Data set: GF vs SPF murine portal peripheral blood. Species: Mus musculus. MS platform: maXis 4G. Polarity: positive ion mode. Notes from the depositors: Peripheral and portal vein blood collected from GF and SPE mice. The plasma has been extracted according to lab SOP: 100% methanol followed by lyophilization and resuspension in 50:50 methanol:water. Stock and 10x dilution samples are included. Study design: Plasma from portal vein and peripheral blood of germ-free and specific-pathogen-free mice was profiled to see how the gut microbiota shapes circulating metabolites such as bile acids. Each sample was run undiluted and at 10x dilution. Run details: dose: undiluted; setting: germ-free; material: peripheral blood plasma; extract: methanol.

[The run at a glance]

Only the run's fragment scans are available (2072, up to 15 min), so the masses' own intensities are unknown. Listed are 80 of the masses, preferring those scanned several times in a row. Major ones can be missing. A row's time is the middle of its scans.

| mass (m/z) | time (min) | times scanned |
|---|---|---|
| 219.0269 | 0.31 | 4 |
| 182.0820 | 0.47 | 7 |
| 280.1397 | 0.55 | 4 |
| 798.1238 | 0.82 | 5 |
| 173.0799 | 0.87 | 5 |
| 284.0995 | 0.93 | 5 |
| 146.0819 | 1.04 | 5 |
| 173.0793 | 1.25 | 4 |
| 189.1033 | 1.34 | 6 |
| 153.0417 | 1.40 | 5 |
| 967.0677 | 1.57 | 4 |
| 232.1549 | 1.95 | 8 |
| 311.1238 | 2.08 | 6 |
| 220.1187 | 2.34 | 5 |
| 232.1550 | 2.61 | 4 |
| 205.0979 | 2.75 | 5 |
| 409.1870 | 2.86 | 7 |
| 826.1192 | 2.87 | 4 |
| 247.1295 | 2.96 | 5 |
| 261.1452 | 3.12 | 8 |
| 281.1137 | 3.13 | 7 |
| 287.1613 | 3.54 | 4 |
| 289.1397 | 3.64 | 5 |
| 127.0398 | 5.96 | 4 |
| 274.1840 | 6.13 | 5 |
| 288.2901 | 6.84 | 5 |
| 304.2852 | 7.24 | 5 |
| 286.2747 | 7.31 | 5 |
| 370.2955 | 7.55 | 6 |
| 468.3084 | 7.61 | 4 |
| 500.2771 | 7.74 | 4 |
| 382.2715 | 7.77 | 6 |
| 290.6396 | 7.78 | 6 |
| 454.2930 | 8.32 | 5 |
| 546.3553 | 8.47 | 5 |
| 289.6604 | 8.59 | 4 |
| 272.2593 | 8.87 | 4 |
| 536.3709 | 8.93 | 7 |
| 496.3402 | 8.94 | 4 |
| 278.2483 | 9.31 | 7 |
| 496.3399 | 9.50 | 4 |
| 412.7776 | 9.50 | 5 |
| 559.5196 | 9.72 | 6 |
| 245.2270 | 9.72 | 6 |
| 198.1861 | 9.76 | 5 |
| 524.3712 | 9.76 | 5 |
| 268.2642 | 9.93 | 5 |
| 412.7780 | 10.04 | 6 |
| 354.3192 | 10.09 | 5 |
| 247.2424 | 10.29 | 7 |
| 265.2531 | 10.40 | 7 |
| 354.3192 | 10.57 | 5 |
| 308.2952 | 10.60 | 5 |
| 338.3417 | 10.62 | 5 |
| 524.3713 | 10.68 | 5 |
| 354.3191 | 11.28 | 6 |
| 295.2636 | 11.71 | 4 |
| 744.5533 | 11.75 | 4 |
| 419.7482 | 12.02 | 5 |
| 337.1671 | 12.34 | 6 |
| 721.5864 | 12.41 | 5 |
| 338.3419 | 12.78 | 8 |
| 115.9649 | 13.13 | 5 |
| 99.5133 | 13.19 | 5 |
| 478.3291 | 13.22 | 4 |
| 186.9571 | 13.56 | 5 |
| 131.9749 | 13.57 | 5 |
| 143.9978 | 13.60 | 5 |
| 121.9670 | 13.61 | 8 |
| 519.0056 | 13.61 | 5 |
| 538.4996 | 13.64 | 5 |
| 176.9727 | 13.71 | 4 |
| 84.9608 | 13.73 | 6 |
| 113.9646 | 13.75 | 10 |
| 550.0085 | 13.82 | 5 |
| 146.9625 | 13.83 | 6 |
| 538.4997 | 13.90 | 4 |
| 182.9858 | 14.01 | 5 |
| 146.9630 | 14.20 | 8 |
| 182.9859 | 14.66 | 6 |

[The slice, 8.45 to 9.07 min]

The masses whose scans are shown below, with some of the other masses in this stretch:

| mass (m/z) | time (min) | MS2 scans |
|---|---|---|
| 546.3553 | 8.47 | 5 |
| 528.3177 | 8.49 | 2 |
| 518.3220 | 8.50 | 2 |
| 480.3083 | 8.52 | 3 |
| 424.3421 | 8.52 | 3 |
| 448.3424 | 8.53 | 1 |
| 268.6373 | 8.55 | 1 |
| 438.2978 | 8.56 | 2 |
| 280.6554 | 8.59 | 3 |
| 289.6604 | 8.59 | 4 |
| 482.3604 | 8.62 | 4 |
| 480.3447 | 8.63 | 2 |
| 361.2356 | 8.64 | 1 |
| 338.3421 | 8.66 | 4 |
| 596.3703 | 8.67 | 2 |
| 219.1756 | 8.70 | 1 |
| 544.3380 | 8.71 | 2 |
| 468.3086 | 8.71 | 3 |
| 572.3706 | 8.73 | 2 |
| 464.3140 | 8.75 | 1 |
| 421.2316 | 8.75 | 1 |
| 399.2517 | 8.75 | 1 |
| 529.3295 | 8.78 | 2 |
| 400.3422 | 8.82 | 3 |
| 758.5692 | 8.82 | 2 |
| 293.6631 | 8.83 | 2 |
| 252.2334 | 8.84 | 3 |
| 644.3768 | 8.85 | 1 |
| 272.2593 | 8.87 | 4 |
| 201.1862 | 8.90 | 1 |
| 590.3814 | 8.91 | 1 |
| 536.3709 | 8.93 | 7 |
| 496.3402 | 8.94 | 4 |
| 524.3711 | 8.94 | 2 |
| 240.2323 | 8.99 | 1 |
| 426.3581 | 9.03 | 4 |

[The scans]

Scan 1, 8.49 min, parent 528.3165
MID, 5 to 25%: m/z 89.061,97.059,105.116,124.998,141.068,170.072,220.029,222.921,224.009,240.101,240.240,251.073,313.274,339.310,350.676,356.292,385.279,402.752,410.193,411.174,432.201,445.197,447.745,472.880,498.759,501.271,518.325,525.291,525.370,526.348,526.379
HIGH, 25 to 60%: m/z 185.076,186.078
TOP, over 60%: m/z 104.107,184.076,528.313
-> Low-mass fragments fit 170.072 C10H8N3+, 104.107 C5H14NO+, 89.061 C4H9O2+.

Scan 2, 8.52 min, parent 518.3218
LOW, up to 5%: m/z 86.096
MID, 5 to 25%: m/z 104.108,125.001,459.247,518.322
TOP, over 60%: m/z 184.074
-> Composition C24H50NNaO7P+; not identified further. Class: Glycerophospholipids.
Fragment ions:
  518.322: precursor
  104.108: C5H14NO+
  86.096: C5H12N+

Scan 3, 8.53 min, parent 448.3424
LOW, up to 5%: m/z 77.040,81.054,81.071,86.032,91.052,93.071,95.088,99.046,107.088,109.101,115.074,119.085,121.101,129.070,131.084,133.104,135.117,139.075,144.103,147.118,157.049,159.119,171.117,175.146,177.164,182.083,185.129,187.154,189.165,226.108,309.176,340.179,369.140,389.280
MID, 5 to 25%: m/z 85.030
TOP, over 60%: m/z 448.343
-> Composition C27H46NO4+; not identified further. Class: Fatty Acyls.
Fragment ions:
  448.343: precursor
  226.108: C11H16NO4+
  189.165: C14H21+
  182.083: C9H12NO3+
  177.164: C13H21+
  171.117: C13H15+
  159.119: C12H15+
  147.118: C11H15+
  144.103: C7H14NO2+
  135.117: C10H15+
  129.070: C10H9+
  121.101: C9H13+
  119.085: C9H11+
  109.101: C8H13+
  99.046: C5H7O2+
  93.071: C7H9+
  85.030: C4H5O2+
  81.071: C6H9+

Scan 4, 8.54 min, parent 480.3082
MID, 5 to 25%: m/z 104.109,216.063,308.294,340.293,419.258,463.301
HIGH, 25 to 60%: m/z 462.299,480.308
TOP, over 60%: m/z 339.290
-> lysophosphatidylethanolamine; LPE 18:1; C23H46NO7P; [M+H]+.
Fragment ions:
  480.308: precursor
  462.299: C23H45NO6P+ loss of H2O
  419.258: C21H40O6P+ loss of C2H7NO
  339.290: C21H39O3+ loss of C2H8NO4P

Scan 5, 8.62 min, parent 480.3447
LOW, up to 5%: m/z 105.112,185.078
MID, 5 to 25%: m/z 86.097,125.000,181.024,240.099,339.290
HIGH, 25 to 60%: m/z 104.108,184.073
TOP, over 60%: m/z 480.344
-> Lipid LPC O-16:1 (C24H50NO6P, [M+H]+), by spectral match. Class: ether lysophosphatidylcholine.
Fragment ions:
  480.344: precursor
  339.290: C21H39O3+
  184.073: C5H15NO4P+
  125.000: C2H6O4P+
  104.108: C5H14NO+
  86.097: C5H12N+

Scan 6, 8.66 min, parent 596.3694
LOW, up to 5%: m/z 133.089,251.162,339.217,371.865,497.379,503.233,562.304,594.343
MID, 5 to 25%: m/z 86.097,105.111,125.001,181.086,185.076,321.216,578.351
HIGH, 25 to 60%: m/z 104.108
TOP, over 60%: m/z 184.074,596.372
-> Lipid: LPC 24:6 (C32H54NO7P, [M+H]+). The chain is known only by its carbons and double bonds.
Fragment ions:
  596.372: precursor
  497.379: C29H54O4P+ loss of C3HNO3
  184.074: C5H15NO4P+
  125.001: C2H6O4P+
  104.108: C5H14NO+
  86.097: C5H12N+

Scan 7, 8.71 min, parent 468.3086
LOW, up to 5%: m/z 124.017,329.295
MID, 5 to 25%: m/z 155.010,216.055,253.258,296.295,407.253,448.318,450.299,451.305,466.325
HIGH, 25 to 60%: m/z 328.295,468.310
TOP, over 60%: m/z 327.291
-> [M+H]+ of LPE 17:0, C22H46NO7P (rule-based lipid annotation).
Fragment ions:
  468.310: precursor
  450.299: C22H45NO6P+ loss of H2O
  327.291: C20H39O3+ loss of C2H8NO4P
  296.295: C19H38NO+ loss of C3H9O6P
  124.017: C2H7NO3P+

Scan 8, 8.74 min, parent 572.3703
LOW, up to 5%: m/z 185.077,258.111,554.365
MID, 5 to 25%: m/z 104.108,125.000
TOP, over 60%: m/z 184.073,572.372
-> lysophosphatidylcholine; LPC 22:4; C30H54NO7P; [M+H]+. Double-bond position and branching are not determined.
Fragment ions:
  572.372: precursor
  554.365: C30H53NO6P+ loss of H2O
  258.111: C8H21NO6P+
  125.000: C2H6O4P+
  104.108: C5H14NO+

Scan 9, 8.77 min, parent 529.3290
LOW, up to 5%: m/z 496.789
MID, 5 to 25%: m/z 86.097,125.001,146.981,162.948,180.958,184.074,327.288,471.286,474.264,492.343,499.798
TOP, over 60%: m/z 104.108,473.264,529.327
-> Low-mass fragments fit 104.108 C5H14NO+, 86.097 C5H12N+.

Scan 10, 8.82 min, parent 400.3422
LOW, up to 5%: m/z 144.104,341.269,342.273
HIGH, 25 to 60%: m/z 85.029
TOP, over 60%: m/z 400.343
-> Fragments are those of a acylcarnitine. Mass fits CAR 16:0, C23H45NO4, as [M+H]+.
Fragment ions:
  400.343: precursor
  341.269: C20H37O4+ loss of C3H9N
  85.029: C4H5O2+

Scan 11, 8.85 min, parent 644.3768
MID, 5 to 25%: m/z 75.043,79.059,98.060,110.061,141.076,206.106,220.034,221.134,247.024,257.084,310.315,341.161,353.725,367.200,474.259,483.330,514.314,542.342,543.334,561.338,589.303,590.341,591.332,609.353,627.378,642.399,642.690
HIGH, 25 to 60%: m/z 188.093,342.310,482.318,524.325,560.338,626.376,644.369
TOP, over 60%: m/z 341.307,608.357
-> Losses from the precursor: 2 H2O to 608.357. Low-mass fragments fit 110.061 C6H8NO+.

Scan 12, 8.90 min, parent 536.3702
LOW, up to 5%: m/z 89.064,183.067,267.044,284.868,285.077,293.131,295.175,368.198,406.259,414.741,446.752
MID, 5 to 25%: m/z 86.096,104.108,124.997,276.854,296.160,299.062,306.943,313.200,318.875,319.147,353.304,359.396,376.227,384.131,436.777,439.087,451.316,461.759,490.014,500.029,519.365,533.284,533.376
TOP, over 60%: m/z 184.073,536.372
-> lysophosphatidylcholine; LPC 19:1; C27H54NO7P; [M+H]+. The chain is known only by its carbons and double bonds.
Fragment ions:
  536.372: precursor
  376.227: C18H35NO5P+ loss of C9H20O2
  293.131: C16H22O3P+
  104.108: C5H14NO+
  86.096: C5H12N+

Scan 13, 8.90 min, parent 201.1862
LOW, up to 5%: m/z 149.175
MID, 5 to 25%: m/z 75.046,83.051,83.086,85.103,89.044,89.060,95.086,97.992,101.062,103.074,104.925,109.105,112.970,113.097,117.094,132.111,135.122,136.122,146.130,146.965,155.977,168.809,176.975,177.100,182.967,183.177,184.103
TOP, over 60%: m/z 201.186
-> Losses from the precursor: H2O to 183.177. Low-mass fragments fit 146.130 C6H16N3O+, 113.097 C7H13O+, 89.060 C4H9O2+, 83.086 C6H11+.

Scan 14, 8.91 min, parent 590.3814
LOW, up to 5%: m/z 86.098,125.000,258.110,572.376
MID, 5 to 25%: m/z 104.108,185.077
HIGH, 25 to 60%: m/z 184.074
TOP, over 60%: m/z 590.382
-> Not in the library, but it fragments like LPC 18:2 offset by +70.0419 = +C4H6O. Ion C30H57NO8P+, neutral C30H56NO8P. The formula is firmer than the structure.
Fragment ions:
  590.382: precursor
  572.376: C30H55NO7P+ loss of H2O
  184.074: C5H15NO4P+
  125.000: C2H6O4P+
  104.108: C5H14NO+
  86.098: C5H12N+

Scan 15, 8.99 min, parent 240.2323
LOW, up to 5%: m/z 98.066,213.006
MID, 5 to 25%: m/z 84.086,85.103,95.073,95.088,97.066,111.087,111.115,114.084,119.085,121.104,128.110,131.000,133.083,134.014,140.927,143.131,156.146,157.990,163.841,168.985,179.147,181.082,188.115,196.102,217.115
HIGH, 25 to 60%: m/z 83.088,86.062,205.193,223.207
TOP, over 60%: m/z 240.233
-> Composition C15H30NO+; not identified further.

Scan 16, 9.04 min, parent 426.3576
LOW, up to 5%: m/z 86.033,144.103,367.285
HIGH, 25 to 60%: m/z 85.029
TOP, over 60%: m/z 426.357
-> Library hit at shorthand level: CAR 18:1 | C25H48NO4 | [M]+. Belongs to acylcarnitine.
Fragment ions:
  426.357: precursor
  367.285: C22H39O4+ loss of C3H9N
  144.103: C7H14NO2+
  85.029: C4H5O2+

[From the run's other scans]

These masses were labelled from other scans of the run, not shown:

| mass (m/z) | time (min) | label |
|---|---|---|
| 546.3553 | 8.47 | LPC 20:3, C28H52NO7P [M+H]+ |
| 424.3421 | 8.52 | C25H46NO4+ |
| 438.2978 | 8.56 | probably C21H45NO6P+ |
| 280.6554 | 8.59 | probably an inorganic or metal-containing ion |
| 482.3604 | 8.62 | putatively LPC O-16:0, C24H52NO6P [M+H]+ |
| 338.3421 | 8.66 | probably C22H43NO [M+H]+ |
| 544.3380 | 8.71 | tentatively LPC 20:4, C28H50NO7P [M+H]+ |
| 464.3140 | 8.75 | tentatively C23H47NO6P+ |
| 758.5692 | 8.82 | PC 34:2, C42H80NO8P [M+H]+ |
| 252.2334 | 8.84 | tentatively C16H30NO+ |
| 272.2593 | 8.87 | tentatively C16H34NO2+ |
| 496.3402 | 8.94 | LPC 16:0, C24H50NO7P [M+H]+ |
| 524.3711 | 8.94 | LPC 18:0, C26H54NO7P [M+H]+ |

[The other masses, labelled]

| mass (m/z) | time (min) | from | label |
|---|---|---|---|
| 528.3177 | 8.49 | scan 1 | unlabelled |
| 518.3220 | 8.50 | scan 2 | C24H50NNaO7P+ |
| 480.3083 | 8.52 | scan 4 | LPE 18:1, C23H46NO7P [M+H]+ |
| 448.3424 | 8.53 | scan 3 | C27H46NO4+ |
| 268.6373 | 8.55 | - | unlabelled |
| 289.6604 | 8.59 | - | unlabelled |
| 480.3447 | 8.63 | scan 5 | putatively LPC O-16:1, C24H50NO6P [M+H]+ |
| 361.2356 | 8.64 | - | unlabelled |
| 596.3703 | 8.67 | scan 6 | LPC 24:6, C32H54NO7P [M+H]+ |
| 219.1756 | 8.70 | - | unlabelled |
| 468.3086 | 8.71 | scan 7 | LPE 17:0, C22H46NO7P [M+H]+ |
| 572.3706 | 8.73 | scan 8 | LPC 22:4, C30H54NO7P [M+H]+ |
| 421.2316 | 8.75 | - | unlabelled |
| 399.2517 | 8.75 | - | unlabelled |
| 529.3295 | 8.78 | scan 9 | unlabelled |
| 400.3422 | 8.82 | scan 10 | CAR 16:0, C23H45NO4 [M+H]+ |
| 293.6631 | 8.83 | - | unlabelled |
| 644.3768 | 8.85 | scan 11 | unlabelled |
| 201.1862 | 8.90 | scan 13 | unlabelled |
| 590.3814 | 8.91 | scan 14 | C30H57NO8P+ |
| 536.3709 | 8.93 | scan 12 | LPC 19:1, C27H54NO7P [M+H]+ |
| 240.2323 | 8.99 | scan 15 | probably C15H30NO+ |
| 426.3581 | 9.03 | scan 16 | putatively CAR 18:1, C25H48NO4 [M]+ |